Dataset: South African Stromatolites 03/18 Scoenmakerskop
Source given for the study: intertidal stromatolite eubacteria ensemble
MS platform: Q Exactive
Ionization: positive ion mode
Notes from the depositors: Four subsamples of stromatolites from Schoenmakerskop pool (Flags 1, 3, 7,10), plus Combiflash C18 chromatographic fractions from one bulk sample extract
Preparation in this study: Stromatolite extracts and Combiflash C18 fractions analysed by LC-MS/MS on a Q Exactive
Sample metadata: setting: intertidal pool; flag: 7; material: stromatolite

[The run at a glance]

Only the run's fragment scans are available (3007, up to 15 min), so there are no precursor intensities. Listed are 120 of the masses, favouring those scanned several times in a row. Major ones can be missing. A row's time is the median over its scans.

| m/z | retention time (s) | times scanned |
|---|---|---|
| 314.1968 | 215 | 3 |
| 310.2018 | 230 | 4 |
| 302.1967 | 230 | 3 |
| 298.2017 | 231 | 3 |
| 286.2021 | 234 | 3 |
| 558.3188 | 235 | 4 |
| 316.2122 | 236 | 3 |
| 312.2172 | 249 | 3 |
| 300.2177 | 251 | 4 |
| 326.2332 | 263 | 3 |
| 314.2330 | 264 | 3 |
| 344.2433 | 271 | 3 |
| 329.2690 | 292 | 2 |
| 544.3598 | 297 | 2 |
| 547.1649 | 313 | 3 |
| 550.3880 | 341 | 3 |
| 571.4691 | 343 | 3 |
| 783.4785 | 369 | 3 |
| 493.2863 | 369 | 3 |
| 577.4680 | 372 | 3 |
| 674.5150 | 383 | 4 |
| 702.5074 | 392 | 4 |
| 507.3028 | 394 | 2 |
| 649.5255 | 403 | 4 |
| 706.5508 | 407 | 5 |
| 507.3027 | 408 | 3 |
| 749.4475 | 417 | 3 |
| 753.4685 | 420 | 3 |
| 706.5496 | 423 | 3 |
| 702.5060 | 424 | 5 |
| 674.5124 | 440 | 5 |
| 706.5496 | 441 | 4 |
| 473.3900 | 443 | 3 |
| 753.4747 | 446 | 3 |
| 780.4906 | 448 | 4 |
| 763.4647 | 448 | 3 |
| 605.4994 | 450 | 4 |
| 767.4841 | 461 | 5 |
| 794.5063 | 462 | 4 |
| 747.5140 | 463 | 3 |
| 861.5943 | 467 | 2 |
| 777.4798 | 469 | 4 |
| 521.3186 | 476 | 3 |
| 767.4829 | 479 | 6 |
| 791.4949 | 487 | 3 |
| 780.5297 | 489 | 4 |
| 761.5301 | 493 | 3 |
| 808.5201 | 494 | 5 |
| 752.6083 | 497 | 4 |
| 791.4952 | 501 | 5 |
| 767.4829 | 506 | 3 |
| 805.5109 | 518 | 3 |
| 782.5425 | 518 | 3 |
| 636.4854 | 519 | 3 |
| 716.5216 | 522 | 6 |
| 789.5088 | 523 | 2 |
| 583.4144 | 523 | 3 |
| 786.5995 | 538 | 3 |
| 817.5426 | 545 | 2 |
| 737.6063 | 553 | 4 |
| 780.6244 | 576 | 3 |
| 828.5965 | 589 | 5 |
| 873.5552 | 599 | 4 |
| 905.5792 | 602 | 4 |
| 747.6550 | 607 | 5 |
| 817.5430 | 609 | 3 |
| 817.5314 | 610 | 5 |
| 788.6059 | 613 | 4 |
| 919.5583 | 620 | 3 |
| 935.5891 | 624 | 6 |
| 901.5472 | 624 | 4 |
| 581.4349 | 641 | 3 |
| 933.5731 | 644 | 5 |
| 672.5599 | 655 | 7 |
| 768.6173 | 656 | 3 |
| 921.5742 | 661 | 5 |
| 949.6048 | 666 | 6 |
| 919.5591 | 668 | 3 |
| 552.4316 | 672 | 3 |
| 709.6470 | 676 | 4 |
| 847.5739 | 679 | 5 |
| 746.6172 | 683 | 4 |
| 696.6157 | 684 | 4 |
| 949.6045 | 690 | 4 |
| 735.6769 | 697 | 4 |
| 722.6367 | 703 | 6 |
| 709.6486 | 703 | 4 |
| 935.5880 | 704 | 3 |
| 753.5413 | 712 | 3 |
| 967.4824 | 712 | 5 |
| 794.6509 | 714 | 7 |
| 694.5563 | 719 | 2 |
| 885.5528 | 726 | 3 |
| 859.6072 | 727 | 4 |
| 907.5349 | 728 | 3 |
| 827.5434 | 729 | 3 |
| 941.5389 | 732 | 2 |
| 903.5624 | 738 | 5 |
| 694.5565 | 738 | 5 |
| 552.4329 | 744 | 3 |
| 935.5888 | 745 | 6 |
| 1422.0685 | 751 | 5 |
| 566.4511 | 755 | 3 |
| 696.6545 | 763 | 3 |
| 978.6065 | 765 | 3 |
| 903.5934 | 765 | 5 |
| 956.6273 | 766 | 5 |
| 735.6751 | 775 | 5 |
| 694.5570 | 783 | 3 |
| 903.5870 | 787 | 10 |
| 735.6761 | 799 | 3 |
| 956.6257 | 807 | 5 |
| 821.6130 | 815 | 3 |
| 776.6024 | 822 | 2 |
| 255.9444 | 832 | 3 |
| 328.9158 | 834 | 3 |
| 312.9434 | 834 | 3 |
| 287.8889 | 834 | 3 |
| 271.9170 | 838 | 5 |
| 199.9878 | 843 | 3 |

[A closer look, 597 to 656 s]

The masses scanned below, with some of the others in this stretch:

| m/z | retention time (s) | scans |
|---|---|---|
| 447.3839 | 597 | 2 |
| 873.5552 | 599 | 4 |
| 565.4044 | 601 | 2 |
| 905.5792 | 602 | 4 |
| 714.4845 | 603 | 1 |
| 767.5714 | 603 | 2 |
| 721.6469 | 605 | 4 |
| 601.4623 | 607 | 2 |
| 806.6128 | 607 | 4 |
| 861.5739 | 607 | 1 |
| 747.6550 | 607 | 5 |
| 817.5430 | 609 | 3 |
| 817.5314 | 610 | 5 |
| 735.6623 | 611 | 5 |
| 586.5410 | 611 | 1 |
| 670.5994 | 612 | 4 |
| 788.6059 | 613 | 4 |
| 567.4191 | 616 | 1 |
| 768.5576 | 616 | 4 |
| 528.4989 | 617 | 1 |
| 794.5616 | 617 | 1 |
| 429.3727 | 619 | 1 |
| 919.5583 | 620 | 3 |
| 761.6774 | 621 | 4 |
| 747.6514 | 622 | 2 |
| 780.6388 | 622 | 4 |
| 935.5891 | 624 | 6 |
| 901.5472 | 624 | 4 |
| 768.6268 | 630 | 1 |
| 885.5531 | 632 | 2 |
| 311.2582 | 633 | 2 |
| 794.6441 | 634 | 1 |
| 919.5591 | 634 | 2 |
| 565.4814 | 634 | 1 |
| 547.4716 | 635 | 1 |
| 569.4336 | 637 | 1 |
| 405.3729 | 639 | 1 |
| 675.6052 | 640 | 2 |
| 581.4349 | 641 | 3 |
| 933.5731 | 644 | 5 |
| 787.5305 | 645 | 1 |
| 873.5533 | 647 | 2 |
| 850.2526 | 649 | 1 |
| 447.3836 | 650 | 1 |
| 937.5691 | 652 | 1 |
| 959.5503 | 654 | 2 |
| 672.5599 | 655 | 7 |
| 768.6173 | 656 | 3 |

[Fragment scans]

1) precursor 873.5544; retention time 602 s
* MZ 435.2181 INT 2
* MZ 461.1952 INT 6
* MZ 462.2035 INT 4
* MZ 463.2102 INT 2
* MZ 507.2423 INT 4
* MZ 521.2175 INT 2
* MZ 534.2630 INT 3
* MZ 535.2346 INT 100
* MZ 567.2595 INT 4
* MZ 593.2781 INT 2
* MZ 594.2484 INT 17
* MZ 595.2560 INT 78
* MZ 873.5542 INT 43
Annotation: Ion C54H73N4O6+, likely [M+H]+ of C54H72N4O6; structure open. Likely class: Tetrapyrroles and derivatives.
Peak formulas, by exact mass:
m/z 462.2035 C26H28N3O5+
m/z 535.2346 C32H31N4O4+
m/z 567.2595 C33H35N4O5+
m/z 594.2484 C34H34N4O6+•
m/z 595.2560 C34H35N4O6+
m/z 873.5542 C54H73N4O6+ precursor

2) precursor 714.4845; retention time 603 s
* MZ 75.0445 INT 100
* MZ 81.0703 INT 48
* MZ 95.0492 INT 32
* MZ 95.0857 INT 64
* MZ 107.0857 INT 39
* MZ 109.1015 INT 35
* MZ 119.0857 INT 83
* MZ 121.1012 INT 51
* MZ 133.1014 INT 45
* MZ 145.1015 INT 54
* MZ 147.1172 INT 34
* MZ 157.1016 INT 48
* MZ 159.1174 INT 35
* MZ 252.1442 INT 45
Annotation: Low-mass fragments fit 159.1174 C12H15+, 157.1016 C12H13+, 147.1172 C11H15+, 145.1015 C11H13+, 133.1014 C10H13+, 121.1012 C9H13+, 119.0857 C9H11+, 109.1015 C8H13+, 107.0857 C8H11+, 95.0857 C7H11+, 95.0492 C6H7O+, 81.0703 C6H9+, 75.0445 C3H7O2+. No confident formula. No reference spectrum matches.

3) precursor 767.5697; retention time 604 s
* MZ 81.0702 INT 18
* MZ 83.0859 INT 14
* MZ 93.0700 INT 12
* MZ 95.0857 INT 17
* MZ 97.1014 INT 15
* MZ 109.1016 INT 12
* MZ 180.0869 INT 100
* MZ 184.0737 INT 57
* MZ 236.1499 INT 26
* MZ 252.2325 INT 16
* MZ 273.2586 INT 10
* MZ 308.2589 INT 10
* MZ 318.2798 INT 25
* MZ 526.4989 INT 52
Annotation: Low-mass fragments fit 109.1016 C8H13+, 97.1014 C7H13+, 95.0857 C7H11+, 93.0700 C7H9+, 83.0859 C6H11+, 81.0702 C6H9+. No confident formula. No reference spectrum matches.

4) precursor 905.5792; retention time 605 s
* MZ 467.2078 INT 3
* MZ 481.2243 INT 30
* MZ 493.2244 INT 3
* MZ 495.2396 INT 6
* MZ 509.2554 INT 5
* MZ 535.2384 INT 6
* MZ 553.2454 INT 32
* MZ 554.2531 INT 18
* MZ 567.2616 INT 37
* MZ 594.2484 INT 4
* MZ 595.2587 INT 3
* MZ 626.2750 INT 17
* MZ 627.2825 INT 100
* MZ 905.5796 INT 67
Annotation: Ion C55H77N4O7+, likely [M+H]+ of C55H76N4O7; structure open.
Peak formulas, by exact mass:
m/z 553.2454 C32H33N4O5+
m/z 554.2531 C34H36NO6+
m/z 567.2616 C33H35N4O5+
m/z 626.2750 C35H38N4O7+•
m/z 627.2825 C35H39N4O7+
m/z 905.5796 C55H77N4O7+ precursor
Structure candidates for C55H76N4O7 [M+H]+, most likely first:
0.11 CCC1C2=NC(=CC3=NC(=C(C)C3=C(C)O)C=C3NC(=C4C5=NC(=C2)C(C)=C5C(=O)C4(O)C(=O)OC)C(CCC(=O)OCC=C(C)CCCC(C)CCCC(C)CCCC(C)C)C3C)C1C (in silico)
0.89 none of these

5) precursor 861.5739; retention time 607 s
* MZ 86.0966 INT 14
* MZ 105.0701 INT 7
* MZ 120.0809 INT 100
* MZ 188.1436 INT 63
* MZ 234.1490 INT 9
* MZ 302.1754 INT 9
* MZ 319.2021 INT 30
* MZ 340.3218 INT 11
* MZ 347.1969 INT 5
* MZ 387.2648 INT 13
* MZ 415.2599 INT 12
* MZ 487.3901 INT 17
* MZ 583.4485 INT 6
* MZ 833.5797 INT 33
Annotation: Ion C50H77N4O8+, likely [M+H]+ of C50H76N4O8; structure open. Likely class: Peptidomimetics.
Peak formulas, by exact mass:
m/z 86.0966 C5H12N+
m/z 105.0701 C8H9+
m/z 120.0809 C8H10N+
m/z 188.1436 C13H18N+
m/z 234.1490 C14H20NO2+
m/z 302.1754 C18H24NO3+
m/z 319.2021 C18H27N2O3+
m/z 340.3218 C21H42NO2+
m/z 347.1969 C19H27N2O4+
m/z 387.2648 C23H35N2O3+
m/z 415.2599 C24H35N2O4+
m/z 487.3901 C30H51N2O3+
m/z 583.4485 C36H59N2O4+
m/z 833.5797 C49H77N4O7+

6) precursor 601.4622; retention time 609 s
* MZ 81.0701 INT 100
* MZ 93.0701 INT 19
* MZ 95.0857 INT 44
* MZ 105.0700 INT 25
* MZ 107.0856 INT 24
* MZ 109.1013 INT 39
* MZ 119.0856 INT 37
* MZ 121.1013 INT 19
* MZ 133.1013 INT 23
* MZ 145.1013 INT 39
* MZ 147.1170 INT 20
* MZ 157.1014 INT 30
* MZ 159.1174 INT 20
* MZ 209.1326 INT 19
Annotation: Candidate ion formulas, none certain: C41H61O3+, score 0.78. The first would be C41H60O3 as [M+H]+. Assuming C41H61O3+: assigned ions: 209.1326 C16H17+, 159.1174 C12H15+, 157.1014 C12H13+, 147.1170 C11H15+, 145.1013 C11H13+, 133.1013 C10H13+, 121.1013 C9H13+, 119.0856 C9H11+, 109.1013 C8H13+, 107.0856 C8H11+, 105.0700 C8H9+, 95.0857 C7H11+, 93.0701 C7H9+, 81.0701 C6H9+. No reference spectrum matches.

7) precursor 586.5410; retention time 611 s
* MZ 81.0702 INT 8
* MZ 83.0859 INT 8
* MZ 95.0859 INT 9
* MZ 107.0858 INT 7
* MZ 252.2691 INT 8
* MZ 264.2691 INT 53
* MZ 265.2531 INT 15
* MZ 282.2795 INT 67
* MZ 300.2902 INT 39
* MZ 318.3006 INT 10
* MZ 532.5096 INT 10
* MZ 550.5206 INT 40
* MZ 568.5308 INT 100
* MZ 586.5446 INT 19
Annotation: Lipid Cer 35:0;O4 (C35H71NO5, [M+H]+); chains and positions are not fixed.
Peak formulas, by exact mass:
m/z 81.0702 C6H9+
m/z 83.0859 C6H11+
m/z 95.0859 C7H11+
m/z 107.0858 C8H11+
m/z 252.2691 C17H34N+
m/z 264.2691 C18H34N+
m/z 265.2531 C18H33O+
m/z 282.2795 C18H36NO+
m/z 300.2902 C18H38NO2+
m/z 318.3006 C18H40NO3+
m/z 532.5096 C35H66NO2+
m/z 550.5206 C35H68NO3+
m/z 568.5308 C35H70NO4+
m/z 586.5446 C35H72NO5+ precursor

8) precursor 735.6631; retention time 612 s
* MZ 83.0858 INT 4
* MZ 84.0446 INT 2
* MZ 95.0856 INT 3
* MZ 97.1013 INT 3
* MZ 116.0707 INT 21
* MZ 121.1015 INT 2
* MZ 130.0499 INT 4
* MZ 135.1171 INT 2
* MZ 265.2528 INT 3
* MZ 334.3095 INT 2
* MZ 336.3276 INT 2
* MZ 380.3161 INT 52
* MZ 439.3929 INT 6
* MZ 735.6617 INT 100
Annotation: Low-mass fragments fit 130.0499 C5H8NO3+, 116.0707 C5H10NO2+, 97.1013 C7H13+, 95.0856 C7H11+, 83.0858 C6H11+. Candidate ion formulas, none certain: C45H87N2O5+, score 0.34. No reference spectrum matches.

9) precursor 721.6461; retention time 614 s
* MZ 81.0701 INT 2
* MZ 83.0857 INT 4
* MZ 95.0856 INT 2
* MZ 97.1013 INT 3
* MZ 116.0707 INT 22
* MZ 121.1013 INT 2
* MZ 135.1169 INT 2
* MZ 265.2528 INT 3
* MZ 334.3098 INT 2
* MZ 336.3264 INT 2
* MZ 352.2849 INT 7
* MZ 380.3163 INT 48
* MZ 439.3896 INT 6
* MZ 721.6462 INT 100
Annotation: Candidate ion formulas, none certain: C44H85N2O5+, score 0.65. Assuming C44H85N2O5+: fragment formulas: 439.3896 C26H51N2O3+, 380.3163 C23H42NO3+, 352.2849 C21H38NO3+, 334.3098 C22H40NO+, 265.2528 C18H33O+, 135.1169 C10H15+, 121.1013 C9H13+, 116.0707 C5H10NO2+, 97.1013 C7H13+, 95.0856 C7H11+, 83.0857 C6H11+, 81.0701 C6H9+. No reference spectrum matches.

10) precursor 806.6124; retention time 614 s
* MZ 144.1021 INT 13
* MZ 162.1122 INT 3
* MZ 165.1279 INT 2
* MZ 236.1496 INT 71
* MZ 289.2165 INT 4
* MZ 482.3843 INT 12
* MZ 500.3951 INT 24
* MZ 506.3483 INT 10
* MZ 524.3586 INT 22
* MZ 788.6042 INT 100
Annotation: Neutral losses: H2O to 788.6042. Low-mass fragments fit 144.1021 C7H14NO2+. No confident formula. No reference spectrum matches.

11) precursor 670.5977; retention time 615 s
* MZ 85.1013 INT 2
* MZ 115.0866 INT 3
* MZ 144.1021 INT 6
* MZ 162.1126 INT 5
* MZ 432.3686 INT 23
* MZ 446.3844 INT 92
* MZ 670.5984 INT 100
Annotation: Best ion formula, uncertain: C40H80NO6+.
Peak formulas, by exact mass:
m/z 144.1021 C7H14NO2+
m/z 162.1126 C7H16NO3+
m/z 432.3686 C24H50NO5+
m/z 446.3844 C25H52NO5+
m/z 670.5984 C40H80NO6+ precursor

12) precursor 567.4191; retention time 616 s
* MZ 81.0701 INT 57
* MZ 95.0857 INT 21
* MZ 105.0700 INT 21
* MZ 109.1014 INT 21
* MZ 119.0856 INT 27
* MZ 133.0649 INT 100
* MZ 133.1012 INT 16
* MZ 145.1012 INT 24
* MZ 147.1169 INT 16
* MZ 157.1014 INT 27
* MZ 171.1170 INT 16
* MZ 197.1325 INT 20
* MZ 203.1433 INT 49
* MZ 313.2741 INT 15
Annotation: Ion C40H55O2+, likely [M+H]+ of C40H54O2; structure open. Likely class: Prenol lipids.
Peak formulas, by exact mass:
m/z 81.0701 C6H9+
m/z 95.0857 C7H11+
m/z 105.0700 C8H9+
m/z 109.1014 C8H13+
m/z 119.0856 C9H11+
m/z 133.0649 C9H9O+
m/z 133.1012 C10H13+
m/z 145.1012 C11H13+
m/z 147.1169 C11H15+
m/z 157.1014 C12H13+
m/z 171.1170 C13H15+
m/z 197.1325 C15H17+
m/z 203.1433 C14H19O+
Structure candidates for C40H54O2 [M+H]+, most likely first:
0.17 3'-Hydroxyechinenone, CC(C=CC=C(C)C=CC1=C(C)CC(O)CC1(C)C)=CC=CC=C(C)C=CC=C(C)C=CC1=C(C)C(=O)CCC1(C)C
0.10 4'-hydroxyechinenone, CC(C=CC=C(C)C=CC1=C(C)C(=O)CCC1(C)C)=CC=CC=C(C)C=CC=C(C)C=CC1=C(C)C(O)CCC1(C)C
0.04 CC(C=CC=C(C)C=CC1=C(C)C(=O)CCC1(C)C)=CC=CC=C(C)C=CC=C(C)C=CC1=C(C)CCC(O)C1(C)C
0.69 none of these

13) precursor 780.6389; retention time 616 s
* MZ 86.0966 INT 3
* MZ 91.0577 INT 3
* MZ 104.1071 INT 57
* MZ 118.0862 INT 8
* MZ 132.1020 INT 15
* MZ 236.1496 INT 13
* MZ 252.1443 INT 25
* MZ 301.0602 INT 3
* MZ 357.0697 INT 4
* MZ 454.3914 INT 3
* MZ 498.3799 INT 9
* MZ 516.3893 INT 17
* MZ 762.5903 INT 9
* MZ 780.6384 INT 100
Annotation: Low-mass fragments fit 132.1020 C6H14NO2+, 118.0862 C5H12NO2+, 104.1071 C5H14NO+. Possible markers: 104.1071 (choline). No confident formula. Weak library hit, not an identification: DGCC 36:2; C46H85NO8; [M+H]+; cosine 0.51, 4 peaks.

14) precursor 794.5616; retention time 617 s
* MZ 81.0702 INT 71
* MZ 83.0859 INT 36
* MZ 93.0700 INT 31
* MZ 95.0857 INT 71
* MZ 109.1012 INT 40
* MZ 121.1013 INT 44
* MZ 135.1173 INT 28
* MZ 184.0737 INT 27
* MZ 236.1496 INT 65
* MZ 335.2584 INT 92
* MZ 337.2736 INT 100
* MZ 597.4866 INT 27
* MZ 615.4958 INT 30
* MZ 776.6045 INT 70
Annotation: Low-mass fragments fit 135.1173 C10H15+, 121.1013 C9H13+, 109.1012 C8H13+, 95.0857 C7H11+, 93.0700 C7H9+, 83.0859 C6H11+, 81.0702 C6H9+. No confident formula. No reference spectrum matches.

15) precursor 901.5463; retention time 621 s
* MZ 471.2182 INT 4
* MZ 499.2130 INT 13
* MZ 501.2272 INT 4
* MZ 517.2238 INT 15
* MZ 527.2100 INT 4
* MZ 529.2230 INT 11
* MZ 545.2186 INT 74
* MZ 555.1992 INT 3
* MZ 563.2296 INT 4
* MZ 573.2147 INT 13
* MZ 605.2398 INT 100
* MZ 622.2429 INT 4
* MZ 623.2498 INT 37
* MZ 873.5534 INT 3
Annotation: Ion C55H73N4O7+, likely [M+H]+ of C55H72N4O7; structure open.
Peak formulas, by exact mass:
m/z 545.2186 C33H29N4O4+
m/z 573.2147 C34H29N4O5+
m/z 605.2398 C35H33N4O6+
m/z 623.2498 C35H35N4O7+

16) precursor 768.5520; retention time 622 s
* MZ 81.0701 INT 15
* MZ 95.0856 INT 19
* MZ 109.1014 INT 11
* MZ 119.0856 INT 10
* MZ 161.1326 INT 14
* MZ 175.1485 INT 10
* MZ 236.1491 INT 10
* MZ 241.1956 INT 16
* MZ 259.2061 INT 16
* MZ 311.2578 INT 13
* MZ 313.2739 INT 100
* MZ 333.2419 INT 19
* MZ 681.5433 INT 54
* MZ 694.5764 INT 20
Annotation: Tentatively the lipid PA 40:5 (C43H75O8P, [M+NH4]+).
Peak formulas, by exact mass:
m/z 81.0701 C6H9+
m/z 95.0856 C7H11+
m/z 109.1014 C8H13+
m/z 119.0856 C9H11+
m/z 161.1326 C12H17+
m/z 175.1485 C13H19+
m/z 236.1491 C10H22NO5+
m/z 241.1956 C18H25+
m/z 259.2061 C18H27O+
m/z 311.2578 C19H35O3+
m/z 313.2739 C19H37O3+
m/z 333.2419 C21H33O3+

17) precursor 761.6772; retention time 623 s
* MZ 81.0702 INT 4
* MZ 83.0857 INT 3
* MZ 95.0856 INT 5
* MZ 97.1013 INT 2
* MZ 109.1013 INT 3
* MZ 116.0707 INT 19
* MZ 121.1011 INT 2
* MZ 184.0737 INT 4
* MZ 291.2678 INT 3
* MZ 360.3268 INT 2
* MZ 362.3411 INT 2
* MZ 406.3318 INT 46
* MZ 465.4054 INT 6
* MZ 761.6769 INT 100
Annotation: Low-mass fragments fit 116.0707 C5H10NO2+, 109.1013 C8H13+, 95.0856 C7H11+, 83.0857 C6H11+, 81.0702 C6H9+. No confident formula. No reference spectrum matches.

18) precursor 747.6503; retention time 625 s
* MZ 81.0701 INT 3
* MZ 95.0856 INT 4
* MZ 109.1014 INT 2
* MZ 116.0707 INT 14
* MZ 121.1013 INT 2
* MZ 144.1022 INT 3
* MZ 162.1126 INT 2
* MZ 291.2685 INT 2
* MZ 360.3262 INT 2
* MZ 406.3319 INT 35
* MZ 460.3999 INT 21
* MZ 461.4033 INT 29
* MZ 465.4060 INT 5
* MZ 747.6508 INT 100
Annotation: Low-mass fragments fit 162.1126 C7H16NO3+, 144.1022 C7H14NO2+, 116.0707 C5H10NO2+, 109.1014 C8H13+, 95.0856 C7H11+, 81.0701 C6H9+. No confident formula. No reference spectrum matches.

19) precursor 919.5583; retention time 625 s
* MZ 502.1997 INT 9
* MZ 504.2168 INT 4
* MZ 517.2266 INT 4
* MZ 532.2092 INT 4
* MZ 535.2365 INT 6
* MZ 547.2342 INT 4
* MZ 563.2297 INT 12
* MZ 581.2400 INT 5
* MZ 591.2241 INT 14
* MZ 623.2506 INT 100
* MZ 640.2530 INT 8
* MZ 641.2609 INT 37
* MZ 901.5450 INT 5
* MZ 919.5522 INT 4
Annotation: Ion C55H75N4O8+, likely [M+H]+ of C55H74N4O8; structure open. Likely class: Tetrapyrroles and derivatives.
Peak formulas, by exact mass:
m/z 504.2168 C33H30NO4+
m/z 532.2092 C29H30N3O7+
m/z 563.2297 C33H31N4O5+
m/z 581.2400 C33H33N4O6+
m/z 591.2241 C34H31N4O6+
m/z 623.2506 C35H35N4O7+
m/z 641.2609 C35H37N4O8+
m/z 901.5450 C55H73N4O7+
m/z 919.5522 C55H75N4O8+ precursor

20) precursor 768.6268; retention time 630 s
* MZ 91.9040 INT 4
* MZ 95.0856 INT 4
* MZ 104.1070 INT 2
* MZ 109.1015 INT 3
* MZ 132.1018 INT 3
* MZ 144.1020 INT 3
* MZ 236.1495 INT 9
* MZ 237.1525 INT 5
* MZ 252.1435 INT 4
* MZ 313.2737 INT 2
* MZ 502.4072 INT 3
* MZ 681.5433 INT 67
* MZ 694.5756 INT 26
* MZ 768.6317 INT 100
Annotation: Low-mass fragments fit 132.1018 C6H14NO2+, 95.0856 C7H11+. No confident formula. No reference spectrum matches.

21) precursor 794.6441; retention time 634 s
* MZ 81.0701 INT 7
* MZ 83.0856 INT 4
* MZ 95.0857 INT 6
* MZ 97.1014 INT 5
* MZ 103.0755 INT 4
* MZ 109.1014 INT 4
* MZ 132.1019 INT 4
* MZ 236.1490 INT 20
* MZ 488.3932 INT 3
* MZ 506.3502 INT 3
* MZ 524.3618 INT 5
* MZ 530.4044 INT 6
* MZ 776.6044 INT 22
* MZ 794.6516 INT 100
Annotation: Low-mass fragments fit 132.1019 C6H14NO2+, 109.1014 C8H13+, 103.0755 C5H11O2+, 97.1014 C7H13+, 95.0857 C7H11+, 83.0856 C6H11+, 81.0701 C6H9+. No confident formula. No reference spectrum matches.

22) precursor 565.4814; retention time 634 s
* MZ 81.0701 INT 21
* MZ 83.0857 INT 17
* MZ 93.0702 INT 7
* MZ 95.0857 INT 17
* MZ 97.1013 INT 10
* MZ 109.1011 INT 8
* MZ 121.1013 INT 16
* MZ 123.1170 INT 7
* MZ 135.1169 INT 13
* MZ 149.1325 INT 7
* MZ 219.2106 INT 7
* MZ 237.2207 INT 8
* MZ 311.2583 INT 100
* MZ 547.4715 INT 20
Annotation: Composition C35H65O5+; not identified further. Likely class: Glycerolipids.
Peak formulas, by exact mass:
m/z 81.0701 C6H9+
m/z 83.0857 C6H11+
m/z 93.0702 C7H9+
m/z 95.0857 C7H11+
m/z 97.1013 C7H13+
m/z 109.1011 C8H13+
m/z 121.1013 C9H13+
m/z 123.1170 C9H15+
m/z 135.1169 C10H15+
m/z 149.1325 C11H17+
m/z 219.2106 C16H27+
m/z 237.2207 C16H29O+
m/z 311.2583 C19H35O3+
m/z 547.4715 C35H63O4+

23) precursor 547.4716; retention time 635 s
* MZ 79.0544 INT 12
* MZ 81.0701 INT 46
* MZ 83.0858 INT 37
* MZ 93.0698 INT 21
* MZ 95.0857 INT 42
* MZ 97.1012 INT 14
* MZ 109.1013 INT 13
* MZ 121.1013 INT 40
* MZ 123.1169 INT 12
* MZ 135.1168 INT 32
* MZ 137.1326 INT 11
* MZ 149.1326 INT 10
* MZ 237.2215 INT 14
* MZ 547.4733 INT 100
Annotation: Ion C35H63O4+, likely [M+H-H2O]+ of C35H64O5; structure open.
Peak formulas, by exact mass:
m/z 79.0544 C6H7+
m/z 81.0701 C6H9+
m/z 83.0858 C6H11+
m/z 93.0698 C7H9+
m/z 95.0857 C7H11+
m/z 97.1012 C7H13+
m/z 109.1013 C8H13+
m/z 121.1013 C9H13+
m/z 123.1169 C9H15+
m/z 135.1168 C10H15+
m/z 137.1326 C10H17+
m/z 149.1326 C11H17+
m/z 237.2215 C16H29O+
m/z 547.4733 C35H63O4+ precursor

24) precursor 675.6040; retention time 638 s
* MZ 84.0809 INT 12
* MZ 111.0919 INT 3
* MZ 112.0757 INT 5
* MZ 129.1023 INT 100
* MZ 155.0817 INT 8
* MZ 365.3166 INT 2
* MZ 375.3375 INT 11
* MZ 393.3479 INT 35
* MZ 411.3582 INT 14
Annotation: Composition C42H79N2O4+; not identified further. Another ion of the same compound would help confirm this.
Peak formulas, by exact mass:
m/z 84.0809 C5H10N+
m/z 112.0757 C6H10NO+
m/z 129.1023 C6H13N2O+
m/z 155.0817 C7H11N2O2+
m/z 375.3375 C24H43N2O+
m/z 393.3479 C24H45N2O2+
m/z 411.3582 C24H47N2O3+

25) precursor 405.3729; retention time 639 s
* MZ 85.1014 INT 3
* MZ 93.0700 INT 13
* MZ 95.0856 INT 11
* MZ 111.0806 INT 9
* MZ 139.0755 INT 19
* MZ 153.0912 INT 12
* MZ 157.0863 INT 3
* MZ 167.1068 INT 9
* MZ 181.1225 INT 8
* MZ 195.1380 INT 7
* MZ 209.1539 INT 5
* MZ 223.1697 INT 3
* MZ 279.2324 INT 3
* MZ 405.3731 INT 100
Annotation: Precursor ion composition C27H49O2+; no structure assigned.
Peak formulas, by exact mass:
m/z 85.1014 C6H13+
m/z 93.0700 C7H9+
m/z 95.0856 C7H11+
m/z 111.0806 C7H11O+
m/z 139.0755 C8H11O2+
m/z 153.0912 C9H13O2+
m/z 167.1068 C10H15O2+
m/z 181.1225 C11H17O2+
m/z 195.1380 C12H19O2+
m/z 209.1539 C13H21O2+
m/z 223.1697 C14H23O2+
m/z 279.2324 C18H31O2+
m/z 405.3731 C27H49O2+ precursor

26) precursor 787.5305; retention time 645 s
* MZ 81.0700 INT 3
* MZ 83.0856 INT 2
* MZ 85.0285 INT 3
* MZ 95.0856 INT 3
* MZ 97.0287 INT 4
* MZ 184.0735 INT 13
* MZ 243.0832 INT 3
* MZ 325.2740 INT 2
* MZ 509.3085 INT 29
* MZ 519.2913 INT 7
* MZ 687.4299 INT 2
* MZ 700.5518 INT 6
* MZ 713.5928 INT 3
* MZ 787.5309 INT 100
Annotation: Low-mass fragments fit 97.0287 C5H5O2+, 95.0856 C7H11+, 85.0285 C4H5O2+, 83.0856 C6H11+, 81.0700 C6H9+. No confident formula. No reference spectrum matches.

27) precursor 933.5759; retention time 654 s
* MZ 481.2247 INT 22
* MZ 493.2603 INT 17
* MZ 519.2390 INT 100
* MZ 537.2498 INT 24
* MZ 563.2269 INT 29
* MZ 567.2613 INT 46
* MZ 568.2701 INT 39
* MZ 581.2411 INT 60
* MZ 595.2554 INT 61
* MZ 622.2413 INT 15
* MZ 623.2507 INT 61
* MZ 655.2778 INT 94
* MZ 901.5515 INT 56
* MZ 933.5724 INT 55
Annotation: Neutral losses: CH4O to 901.5515. No confident formula. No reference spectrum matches.

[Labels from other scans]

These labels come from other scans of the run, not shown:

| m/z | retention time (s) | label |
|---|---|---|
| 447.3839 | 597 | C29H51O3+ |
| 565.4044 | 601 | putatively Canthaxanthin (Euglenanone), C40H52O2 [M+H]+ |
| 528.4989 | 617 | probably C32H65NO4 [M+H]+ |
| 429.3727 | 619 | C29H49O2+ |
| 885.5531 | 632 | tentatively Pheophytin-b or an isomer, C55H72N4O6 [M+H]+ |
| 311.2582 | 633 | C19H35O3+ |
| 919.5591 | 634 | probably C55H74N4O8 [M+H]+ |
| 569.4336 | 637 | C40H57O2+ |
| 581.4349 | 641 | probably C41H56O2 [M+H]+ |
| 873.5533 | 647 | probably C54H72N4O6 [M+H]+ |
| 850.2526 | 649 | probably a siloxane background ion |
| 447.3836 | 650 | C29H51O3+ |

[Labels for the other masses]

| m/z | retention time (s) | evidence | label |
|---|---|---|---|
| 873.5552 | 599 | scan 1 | probably C54H72N4O6 [M+H]+ |
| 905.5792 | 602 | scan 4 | probably C55H76N4O7 [M+H]+ |
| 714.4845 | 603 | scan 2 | unknown |
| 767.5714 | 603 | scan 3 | unknown |
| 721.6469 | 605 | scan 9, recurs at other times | unknown (perhaps background, or a peak's tail) |
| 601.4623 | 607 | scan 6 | unknown |
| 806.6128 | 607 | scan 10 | unknown |
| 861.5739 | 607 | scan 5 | probably C50H76N4O8 [M+H]+ |
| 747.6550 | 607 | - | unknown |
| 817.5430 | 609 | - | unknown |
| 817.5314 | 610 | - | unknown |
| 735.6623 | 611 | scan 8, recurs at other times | unknown (perhaps background, or a peak's tail) |
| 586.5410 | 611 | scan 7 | Cer 35:0;O4, C35H71NO5 [M+H]+ |
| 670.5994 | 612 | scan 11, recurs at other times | tentatively C40H80NO6+ (perhaps background, or a peak's tail) |
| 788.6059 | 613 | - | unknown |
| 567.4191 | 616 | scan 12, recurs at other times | probably C40H54O2 [M+H]+ (perhaps background, or a peak's tail) |
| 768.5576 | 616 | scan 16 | tentatively PA 40:5, C43H75O8P [M+NH4]+ |
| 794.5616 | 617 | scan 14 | unknown |
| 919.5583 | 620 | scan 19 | probably C55H74N4O8 [M+H]+ |
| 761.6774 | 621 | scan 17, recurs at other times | unknown (perhaps background, or a peak's tail) |
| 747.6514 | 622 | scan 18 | unknown |
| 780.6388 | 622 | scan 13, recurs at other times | unknown (perhaps background, or a peak's tail) |
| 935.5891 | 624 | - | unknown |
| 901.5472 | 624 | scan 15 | probably C55H72N4O7 [M+H]+ |
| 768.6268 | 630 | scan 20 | unknown |
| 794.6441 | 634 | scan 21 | unknown |
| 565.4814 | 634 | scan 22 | C35H65O5+ |
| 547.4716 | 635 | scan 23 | probably C35H64O5 [M+H-H2O]+ |
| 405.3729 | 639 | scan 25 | C27H49O2+ |
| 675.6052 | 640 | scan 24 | probably C42H79N2O4+ |
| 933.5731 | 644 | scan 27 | unknown |
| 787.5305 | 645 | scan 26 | unknown |
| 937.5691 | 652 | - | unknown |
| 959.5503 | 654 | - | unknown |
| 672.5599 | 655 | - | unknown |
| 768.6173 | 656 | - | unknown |